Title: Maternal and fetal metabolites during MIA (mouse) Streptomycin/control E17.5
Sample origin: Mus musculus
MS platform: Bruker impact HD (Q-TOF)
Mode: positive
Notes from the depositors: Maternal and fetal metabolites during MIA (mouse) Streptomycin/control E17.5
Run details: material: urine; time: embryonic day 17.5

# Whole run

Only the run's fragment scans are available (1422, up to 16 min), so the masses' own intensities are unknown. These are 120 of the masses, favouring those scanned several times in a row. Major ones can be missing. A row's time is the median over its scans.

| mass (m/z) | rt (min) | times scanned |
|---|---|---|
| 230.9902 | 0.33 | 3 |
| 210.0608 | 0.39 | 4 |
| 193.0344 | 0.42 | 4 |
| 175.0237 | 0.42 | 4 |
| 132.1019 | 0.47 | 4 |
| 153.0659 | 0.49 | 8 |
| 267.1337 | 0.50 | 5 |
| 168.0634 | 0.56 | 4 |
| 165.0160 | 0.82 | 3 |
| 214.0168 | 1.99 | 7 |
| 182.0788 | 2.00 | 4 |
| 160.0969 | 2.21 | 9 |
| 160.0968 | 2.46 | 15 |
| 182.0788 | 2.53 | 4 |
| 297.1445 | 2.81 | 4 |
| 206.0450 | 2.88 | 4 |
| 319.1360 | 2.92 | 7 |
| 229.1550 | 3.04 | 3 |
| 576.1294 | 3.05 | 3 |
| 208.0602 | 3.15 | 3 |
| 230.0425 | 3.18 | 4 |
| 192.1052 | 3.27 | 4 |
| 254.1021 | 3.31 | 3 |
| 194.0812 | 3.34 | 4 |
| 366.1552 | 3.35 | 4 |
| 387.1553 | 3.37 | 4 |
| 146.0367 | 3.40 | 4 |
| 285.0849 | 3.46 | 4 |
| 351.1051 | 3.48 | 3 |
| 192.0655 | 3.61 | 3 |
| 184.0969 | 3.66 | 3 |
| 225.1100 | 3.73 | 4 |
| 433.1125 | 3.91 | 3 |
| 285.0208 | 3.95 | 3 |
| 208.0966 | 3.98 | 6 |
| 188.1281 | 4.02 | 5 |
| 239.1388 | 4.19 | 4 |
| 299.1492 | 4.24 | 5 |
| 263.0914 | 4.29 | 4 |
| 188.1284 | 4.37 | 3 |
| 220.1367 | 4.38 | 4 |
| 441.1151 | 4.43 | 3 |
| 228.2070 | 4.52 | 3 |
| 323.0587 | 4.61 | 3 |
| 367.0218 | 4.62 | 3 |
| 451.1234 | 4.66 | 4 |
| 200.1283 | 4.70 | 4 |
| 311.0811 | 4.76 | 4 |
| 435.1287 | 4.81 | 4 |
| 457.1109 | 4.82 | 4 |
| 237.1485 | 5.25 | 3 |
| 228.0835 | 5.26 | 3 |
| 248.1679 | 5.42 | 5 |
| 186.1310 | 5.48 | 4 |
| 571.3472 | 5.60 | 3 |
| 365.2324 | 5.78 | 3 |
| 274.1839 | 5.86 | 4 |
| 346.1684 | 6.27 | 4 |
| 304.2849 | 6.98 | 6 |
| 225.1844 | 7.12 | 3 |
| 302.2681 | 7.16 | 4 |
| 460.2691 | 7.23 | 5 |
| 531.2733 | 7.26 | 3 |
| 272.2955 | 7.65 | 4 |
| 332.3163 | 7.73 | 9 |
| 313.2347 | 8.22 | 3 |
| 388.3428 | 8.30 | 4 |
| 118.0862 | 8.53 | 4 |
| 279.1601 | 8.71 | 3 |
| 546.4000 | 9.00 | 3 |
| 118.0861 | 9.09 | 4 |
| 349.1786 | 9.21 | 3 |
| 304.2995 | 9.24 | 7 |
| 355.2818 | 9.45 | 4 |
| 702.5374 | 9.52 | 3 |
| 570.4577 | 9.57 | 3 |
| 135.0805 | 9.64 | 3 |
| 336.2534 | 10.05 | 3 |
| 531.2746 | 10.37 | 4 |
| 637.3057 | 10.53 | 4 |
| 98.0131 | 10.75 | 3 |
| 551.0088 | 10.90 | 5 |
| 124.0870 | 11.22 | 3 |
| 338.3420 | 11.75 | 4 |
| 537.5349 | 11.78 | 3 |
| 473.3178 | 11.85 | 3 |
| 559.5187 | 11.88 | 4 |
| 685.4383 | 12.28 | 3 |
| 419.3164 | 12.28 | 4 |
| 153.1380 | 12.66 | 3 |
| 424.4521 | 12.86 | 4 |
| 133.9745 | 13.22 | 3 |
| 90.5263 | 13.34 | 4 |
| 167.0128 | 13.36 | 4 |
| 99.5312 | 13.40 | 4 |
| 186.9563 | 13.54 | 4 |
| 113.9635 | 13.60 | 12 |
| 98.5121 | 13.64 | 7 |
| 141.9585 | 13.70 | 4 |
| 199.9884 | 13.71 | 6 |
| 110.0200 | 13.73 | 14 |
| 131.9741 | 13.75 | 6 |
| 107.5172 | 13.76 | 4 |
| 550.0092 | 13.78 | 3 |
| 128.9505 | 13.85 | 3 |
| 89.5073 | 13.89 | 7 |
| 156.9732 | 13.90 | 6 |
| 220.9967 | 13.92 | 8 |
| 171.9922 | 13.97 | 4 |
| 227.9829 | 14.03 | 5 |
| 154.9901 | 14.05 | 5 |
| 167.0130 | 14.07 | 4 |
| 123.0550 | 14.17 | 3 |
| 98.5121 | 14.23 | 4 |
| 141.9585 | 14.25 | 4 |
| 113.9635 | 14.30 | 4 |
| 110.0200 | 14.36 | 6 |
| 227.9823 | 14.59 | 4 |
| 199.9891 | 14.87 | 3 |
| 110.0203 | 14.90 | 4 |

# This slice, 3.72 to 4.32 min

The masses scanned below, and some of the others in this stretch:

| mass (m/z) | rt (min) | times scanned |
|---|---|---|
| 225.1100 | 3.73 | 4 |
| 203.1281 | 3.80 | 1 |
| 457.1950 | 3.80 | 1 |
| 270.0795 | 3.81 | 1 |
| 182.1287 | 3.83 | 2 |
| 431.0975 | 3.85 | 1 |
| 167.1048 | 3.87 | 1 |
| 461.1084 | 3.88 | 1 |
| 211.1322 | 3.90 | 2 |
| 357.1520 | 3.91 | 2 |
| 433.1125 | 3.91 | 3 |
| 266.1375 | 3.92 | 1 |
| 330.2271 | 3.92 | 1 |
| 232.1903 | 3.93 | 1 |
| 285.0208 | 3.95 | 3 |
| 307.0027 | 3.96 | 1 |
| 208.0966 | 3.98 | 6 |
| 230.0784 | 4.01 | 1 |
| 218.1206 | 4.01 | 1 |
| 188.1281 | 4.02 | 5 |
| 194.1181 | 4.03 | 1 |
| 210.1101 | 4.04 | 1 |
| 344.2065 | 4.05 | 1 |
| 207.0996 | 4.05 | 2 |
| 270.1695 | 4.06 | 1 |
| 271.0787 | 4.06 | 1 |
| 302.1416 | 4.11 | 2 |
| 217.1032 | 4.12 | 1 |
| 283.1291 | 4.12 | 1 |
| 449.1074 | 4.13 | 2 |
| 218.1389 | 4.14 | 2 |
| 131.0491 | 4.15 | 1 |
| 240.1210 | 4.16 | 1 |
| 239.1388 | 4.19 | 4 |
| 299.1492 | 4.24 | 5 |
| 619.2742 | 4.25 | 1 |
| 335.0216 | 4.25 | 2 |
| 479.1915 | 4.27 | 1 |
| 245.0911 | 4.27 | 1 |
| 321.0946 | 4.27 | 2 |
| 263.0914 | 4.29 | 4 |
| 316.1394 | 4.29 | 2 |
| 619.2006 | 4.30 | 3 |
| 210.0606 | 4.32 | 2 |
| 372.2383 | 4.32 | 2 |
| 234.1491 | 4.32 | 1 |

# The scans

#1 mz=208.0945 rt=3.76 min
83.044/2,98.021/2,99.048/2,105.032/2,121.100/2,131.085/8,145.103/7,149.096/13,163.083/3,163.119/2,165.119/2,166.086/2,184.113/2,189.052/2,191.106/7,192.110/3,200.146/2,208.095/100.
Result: Ion formula probably C9H15NNaO3+. Another ion of the same compound would help confirm this.

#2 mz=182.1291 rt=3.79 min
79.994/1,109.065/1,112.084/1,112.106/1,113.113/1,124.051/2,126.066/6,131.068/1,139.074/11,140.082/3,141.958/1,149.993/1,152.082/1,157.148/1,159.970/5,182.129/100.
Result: Ion formula probably C9H16N3O+. Confidence 0.58.
Annotated peaks: m/z 182.129 C9H16N3O+ precursor; m/z 152.082 C7H10N3O+ (loss of C2H6); m/z 140.082 C6H10N3O+ (loss of C3H6); m/z 126.066 C5H8N3O+ (loss of C4H8); m/z 124.051 C5H6N3O+ (loss of C4H10); m/z 109.065 C7H9O+ (loss of C2H7N3)

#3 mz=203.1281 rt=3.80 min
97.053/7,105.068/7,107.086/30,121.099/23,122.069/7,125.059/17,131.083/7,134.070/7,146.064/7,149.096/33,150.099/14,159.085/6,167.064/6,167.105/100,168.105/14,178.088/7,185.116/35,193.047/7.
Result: Ion formula probably C10H19O4+. Another ion of the same compound would help confirm this.

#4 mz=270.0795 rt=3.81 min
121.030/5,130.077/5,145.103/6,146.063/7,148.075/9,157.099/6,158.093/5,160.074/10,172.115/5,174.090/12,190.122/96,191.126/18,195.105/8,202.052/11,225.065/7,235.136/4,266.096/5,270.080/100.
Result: Ion C12H16NO4S+, likely [M+H]+ of C12H15NO4S; structure open. Confidence 0.75.
Annotated peaks: m/z 270.080 C12H16NO4S+ precursor; m/z 202.052 C11H8NO3+; m/z 190.122 C12H16NO+ (loss of SO3); m/z 148.075 C9H10NO+ (loss of C3H6O3S); m/z 146.063 C6H12NOS+ (loss of C6H4O3); m/z 145.103 C11H13+ (loss of CH3NO4S); m/z 121.030 C7H5O2+ (loss of C5H11NO2S)

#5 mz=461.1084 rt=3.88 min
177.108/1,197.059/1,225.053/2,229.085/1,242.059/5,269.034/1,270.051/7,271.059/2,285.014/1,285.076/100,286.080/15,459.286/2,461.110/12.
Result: Composition C22H21O11+; not identified further. Confidence 1.00.
Annotated peaks: m/z 461.110 C22H21O11+ precursor; m/z 285.076 C16H13O5+ (loss of C6H8O6)

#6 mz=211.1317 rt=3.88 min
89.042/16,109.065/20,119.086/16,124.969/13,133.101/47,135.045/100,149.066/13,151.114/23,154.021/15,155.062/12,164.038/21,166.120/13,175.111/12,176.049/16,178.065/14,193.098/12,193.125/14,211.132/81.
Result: Composition C12H19O3+; not identified further. A better scan would help confirm this. Some main peaks are unassigned, so the spectrum may be mixed.

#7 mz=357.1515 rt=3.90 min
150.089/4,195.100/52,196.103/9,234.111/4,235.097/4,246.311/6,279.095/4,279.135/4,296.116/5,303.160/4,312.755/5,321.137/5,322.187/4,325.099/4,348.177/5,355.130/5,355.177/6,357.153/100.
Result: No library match. No confident formula. Losses from the precursor: C6H10O5 to 195.100.

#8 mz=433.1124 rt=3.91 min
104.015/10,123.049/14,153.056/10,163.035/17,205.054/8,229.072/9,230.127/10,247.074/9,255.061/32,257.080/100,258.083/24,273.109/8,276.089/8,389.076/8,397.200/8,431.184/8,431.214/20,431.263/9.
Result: Composition C21H21O10+; not identified further. A better scan would help confirm this.

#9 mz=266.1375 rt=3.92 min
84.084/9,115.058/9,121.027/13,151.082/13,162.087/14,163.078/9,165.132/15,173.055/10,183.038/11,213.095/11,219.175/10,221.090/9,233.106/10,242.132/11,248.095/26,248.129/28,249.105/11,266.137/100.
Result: Ion formula probably C14H20NO4+. A better scan would help confirm this.

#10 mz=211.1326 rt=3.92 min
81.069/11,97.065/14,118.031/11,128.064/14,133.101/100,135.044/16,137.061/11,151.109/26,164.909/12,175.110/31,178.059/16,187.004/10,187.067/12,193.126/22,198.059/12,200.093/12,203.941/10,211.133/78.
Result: Ion C12H19O3+, likely [M+H]+ of C12H18O3; structure open.

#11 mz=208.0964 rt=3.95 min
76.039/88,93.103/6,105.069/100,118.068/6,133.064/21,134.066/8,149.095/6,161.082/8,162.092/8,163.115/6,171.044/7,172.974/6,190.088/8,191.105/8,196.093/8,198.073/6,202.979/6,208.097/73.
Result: Ion formula probably C9H15NNaO3+. A better scan would help confirm this. Confidence 0.69.
Annotated peaks: m/z 208.097 C9H15NNaO3+ precursor; m/z 149.095 C8H14NaO+ (loss of CHNO2); m/z 133.064 C9H9O+; m/z 105.069 C8H9+; m/z 76.039 C2H6NO2+ (loss of C7H9NaO)

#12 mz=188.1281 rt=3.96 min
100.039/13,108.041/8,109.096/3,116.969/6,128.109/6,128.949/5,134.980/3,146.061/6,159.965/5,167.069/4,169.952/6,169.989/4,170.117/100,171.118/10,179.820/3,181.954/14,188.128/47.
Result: Ion C9H18NO3+, likely [M+H]+ of C9H17NO3; structure open.

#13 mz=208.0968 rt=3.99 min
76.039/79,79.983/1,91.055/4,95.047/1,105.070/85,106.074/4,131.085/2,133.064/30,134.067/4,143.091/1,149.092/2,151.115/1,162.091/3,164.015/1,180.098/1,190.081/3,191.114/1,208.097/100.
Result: Level 2: Phenylpropionylglycine | C11H13NO3 | [M+H]+ | O=C(O)CNC(=O)CCc1ccccc1. (Organic acids and derivatives / Carboxylic acids and derivatives).
Annotated peaks: m/z 208.097 C11H14NO3+ precursor; m/z 133.064 C9H9O+ from *C(=O)CCc1ccccc1; m/z 105.070 C8H9+ from *CCc1ccccc1; m/z 91.055 C7H7+ benzyl/tropylium; m/z 76.039 C2H6NO2+ (loss of C9H8O)

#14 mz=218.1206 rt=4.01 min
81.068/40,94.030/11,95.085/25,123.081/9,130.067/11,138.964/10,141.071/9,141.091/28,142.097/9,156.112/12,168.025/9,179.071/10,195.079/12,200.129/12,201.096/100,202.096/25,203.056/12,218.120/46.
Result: Ion formula probably C10H20NO2S+. Confidence 0.60.
Annotated peaks: m/z 218.120 C10H20NO2S+ precursor; m/z 201.096 C10H17O2S+ (loss of NH3); m/z 141.091 C8H13O2+ (loss of C2H7NS); m/z 123.081 C8H11O+; m/z 95.085 C7H11+ (loss of C3H9NO2S); m/z 94.030 C5H4NO+

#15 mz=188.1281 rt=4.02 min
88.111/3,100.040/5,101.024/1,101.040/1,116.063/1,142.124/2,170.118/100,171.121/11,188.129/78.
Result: Ion C9H18NO3+, likely [M+H]+ of C9H17NO3; structure open. Confidence 0.96. Class: Fatty Acyls.
Annotated peaks: m/z 188.129 C9H18NO3+ precursor; m/z 170.118 C9H16NO2+ (loss of H2O); m/z 100.040 C4H6NO2+ (loss of C5H12O)
Chance of each structure for C9H17NO3 [M+H]+: 9-amino-9-oxononanoic acid, NC(=O)CCCCCCCC(=O)O (0.31); 3-(2-amino-2-oxoethyl)-5-methylhexanoic acid, CC(C)CC(CC(N)=O)CC(=O)O (0.05); none of these (0.64)

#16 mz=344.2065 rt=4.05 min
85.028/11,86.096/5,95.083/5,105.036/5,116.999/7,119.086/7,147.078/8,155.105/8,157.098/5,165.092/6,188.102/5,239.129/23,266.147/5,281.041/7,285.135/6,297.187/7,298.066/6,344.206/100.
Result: Lipid: CAR 10:2;O2 (C17H29NO6, [M+H]+).
Annotated peaks: m/z 344.206 C17H30NO6+ precursor; m/z 285.135 C14H21O6+ (loss of C3H9N); m/z 239.129 C13H19O4+ (loss of C4H11NO2); m/z 165.092 C10H13O2+ (loss of C7H17NO4); m/z 119.086 C9H11+; m/z 86.096 C5H12N+; m/z 85.028 C4H5O2+

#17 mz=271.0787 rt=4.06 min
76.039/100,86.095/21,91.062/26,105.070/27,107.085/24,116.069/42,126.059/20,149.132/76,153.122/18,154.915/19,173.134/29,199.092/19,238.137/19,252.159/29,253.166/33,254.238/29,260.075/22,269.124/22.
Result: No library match. No confident formula. Low-mass fragments fit 105.070 C8H9+, 76.039 C2H6NO2+.

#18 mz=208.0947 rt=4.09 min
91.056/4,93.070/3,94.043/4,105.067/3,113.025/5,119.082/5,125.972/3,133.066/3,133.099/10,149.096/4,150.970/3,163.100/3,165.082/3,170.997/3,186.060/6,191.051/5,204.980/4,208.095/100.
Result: Ion C9H15NNaO3+, likely [M+Na]+ of C9H15NO3; structure open.

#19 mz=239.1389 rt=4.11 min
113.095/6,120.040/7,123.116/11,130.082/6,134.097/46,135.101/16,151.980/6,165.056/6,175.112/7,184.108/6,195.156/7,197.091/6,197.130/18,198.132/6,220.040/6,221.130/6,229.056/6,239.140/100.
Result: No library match. Ranked ion formulas (unconfirmed): C12H19N2O3+ 0.81. If right, neutral C12H18N2O3, [M+H]+. Under C12H19N2O3+: assigned ions: 221.130 C12H17N2O2+, 197.130 C10H17N2O2+, 197.091 C9H13N2O3+, 165.056 C9H9O3+, 134.097 C9H12N+, 123.116 C9H15+. Losses from the precursor: H2O to 221.130, C2H2O to 197.130, C3H6 to 197.091.

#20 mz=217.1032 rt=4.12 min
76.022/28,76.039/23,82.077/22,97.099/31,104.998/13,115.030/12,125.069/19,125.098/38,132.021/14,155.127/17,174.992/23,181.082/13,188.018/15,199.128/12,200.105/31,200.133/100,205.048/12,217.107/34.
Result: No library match. No confident formula. Losses from the precursor: 2 H2O to 181.082. Low-mass fragments fit 125.098 C8H13O+.

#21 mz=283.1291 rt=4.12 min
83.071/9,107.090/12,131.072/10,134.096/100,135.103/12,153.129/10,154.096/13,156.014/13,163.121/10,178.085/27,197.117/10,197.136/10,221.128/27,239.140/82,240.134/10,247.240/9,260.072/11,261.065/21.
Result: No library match. Ranked ion formulas (unconfirmed): C13H19N2O5+ 0.27. Losses from the precursor: CO2 to 239.140. Low-mass fragments fit 135.103 C6H15O3+.

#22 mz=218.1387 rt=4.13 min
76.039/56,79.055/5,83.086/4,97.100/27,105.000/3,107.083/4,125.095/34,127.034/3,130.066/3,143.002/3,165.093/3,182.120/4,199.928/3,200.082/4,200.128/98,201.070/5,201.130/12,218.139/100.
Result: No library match. No confident formula. Losses from the precursor: H2O to 200.128. Low-mass fragments fit 76.039 C2H6NO2+.

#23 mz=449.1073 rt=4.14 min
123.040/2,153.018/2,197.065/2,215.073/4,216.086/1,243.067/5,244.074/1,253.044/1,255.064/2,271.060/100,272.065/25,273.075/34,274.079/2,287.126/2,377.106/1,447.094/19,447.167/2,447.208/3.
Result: Composition C21H21O11+; not identified further. Confidence 1.00.
Annotated peaks: m/z 273.075 C15H13O5+ (loss of C6H8O6); m/z 271.060 C15H11O5+ (loss of C6H10O6); m/z 243.067 C14H11O4+

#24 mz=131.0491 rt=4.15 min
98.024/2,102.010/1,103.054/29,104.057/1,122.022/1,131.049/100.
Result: Ion C9H7O+, likely [M+H]+ of C9H6O; structure open. Confidence 0.91.
Annotated peaks: m/z 131.049 C9H7O+ precursor; m/z 103.054 C8H7+ (loss of CO)
Chance of each structure: Cinnamic acid, O=C(O)C=Cc1ccccc1 as [M+H-H2O]+ (0.14); 2H-cyclopropa[g][1]benzofuran, C1=c2ccc3c(c21)OCC=3 as [M+H]+ (0.03); none of these (0.83)

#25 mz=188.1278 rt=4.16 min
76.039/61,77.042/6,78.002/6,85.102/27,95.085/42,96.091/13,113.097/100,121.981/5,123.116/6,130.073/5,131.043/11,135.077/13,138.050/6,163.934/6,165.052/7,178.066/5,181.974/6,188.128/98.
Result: Ion C9H18NO3+, likely [M+H]+ of C9H17NO3; structure open. Confidence 0.88. Class: Fatty Acyls. A better scan would help confirm this.
Annotated peaks: m/z 188.128 C9H18NO3+ precursor; m/z 113.097 C7H13O+ (loss of C2H5NO2); m/z 95.085 C7H11+ (loss of C2H7NO3); m/z 85.102 C6H13+ (loss of C3H5NO3); m/z 76.039 C2H6NO2+ (loss of C7H12O)
Chance of each structure for C9H17NO3 [M+H]+: 9-amino-9-oxononanoic acid, NC(=O)CCCCCCCC(=O)O (0.25); 3-(2-amino-2-oxoethyl)-5-methylhexanoic acid, CC(C)CC(CC(N)=O)CC(=O)O (0.04); none of these (0.71)

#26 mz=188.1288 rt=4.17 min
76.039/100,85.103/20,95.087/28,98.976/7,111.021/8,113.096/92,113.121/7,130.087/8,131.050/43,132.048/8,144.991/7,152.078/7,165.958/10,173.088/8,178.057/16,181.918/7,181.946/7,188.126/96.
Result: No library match. No confident formula. Losses from the precursor: C2H5NO2 to 113.096. Low-mass fragments fit 130.087 C6H12NO2+, 95.087 C7H11+, 76.039 C2H6NO2+.

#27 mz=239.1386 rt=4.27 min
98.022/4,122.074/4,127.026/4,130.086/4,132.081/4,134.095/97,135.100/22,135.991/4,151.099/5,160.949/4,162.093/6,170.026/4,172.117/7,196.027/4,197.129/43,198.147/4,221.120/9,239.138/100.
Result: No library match. Ranked ion formulas (unconfirmed): C12H19N2O3+ 0.28. Losses from the precursor: C2H2O to 197.129.

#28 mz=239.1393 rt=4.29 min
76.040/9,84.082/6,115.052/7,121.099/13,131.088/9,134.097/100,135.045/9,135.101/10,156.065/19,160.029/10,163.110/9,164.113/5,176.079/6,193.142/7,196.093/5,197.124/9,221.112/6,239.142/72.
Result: Ion formula probably C12H19N2O3+. Confidence 0.55.
Annotated peaks: m/z 239.142 C12H19N2O3+ precursor; m/z 156.065 C7H10NO3+ (loss of C5H9N); m/z 135.045 C8H7O2+ (loss of C4H12N2O); m/z 134.097 C9H12N+ (loss of C3H7NO3); m/z 84.082 C5H10N+ (loss of C7H9NO3); m/z 76.040 C2H6NO2+ (loss of C10H13NO)

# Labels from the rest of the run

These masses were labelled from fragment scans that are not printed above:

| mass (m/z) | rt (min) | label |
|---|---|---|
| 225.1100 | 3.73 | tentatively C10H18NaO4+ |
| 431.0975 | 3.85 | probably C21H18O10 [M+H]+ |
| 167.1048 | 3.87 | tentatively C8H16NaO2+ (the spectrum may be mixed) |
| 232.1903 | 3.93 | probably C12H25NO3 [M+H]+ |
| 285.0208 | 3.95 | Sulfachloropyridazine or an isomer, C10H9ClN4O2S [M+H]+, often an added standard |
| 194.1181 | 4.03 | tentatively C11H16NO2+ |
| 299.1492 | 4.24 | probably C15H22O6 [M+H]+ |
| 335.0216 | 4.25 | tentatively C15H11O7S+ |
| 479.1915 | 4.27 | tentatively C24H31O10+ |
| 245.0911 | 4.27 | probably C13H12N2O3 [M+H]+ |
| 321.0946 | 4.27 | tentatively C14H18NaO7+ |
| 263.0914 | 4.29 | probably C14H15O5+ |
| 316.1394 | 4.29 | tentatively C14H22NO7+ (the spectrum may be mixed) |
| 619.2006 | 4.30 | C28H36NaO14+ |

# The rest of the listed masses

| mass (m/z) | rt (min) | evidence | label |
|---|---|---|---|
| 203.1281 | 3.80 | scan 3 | tentatively C10H19O4+ |
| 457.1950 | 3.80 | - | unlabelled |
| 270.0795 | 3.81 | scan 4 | probably C12H15NO4S [M+H]+ |
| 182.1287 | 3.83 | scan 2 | tentatively C9H16N3O+ |
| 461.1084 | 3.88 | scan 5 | C22H21O11+ |
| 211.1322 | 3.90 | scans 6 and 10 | probably C12H18O3 [M+H]+ |
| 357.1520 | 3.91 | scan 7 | unlabelled |
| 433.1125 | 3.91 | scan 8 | probably C21H21O10+ |
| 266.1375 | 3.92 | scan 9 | tentatively C14H20NO4+ |
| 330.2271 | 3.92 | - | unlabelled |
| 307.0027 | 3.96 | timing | probably [M+Na]+ of the molecule that gives 285.0208 (Sulfachloropyridazine or an isomer), often an added standard |
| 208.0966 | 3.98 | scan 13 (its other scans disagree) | putatively Phenylpropionylglycine, C11H13NO3 [M+H]+ |
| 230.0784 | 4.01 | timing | probably [M+Na]+ of the molecule that gives 208.0966 (putatively Phenylpropionylglycine) |
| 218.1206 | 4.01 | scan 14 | tentatively C10H20NO2S+ |
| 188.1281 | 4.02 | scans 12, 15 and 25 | probably C9H17NO3 [M+H]+ |
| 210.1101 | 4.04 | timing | probably [M+Na]+ of the molecule that gives 188.1281 (C9H17NO3) |
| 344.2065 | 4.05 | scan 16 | CAR 10:2;O2, C17H29NO6 [M+H]+ |
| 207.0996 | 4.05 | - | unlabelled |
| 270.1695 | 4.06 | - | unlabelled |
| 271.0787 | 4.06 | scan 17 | unlabelled |
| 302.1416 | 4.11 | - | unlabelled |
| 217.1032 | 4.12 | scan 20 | unlabelled |
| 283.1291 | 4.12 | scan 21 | unlabelled |
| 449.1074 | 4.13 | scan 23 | C21H21O11+ |
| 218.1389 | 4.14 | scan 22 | unlabelled |
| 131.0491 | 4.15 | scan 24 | probably C9H6O [M+H]+ |
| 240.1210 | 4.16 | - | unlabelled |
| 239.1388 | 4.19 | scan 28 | tentatively C12H19N2O3+ |
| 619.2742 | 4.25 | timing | probably [2M+Na]+ of the molecule that gives 299.1492 (C15H22O6) |
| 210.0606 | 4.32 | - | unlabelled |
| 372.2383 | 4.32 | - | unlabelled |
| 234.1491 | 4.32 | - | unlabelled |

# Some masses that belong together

- At 3.95 min, 2 masses probably come from one molecule, Sulfachloropyridazine or an isomer (C10H9ClN4O2S), often an added standard: 285.0208 [M+H]+ and 307.0027 [M+Na]+.
- At 3.98 min, 2 masses probably come from one molecule, putatively Phenylpropionylglycine (C11H13NO3): 208.0966 [M+H]+ and 230.0784 [M+Na]+.
- At 4.02 min, 2 masses probably come from one molecule, C9H17NO3: 188.1281 [M+H]+ and 210.1101 [M+Na]+.
- At 4.24 min, 2 masses probably come from one molecule, C15H22O6: 299.1492 [M+H]+ and 619.2742 [2M+Na]+.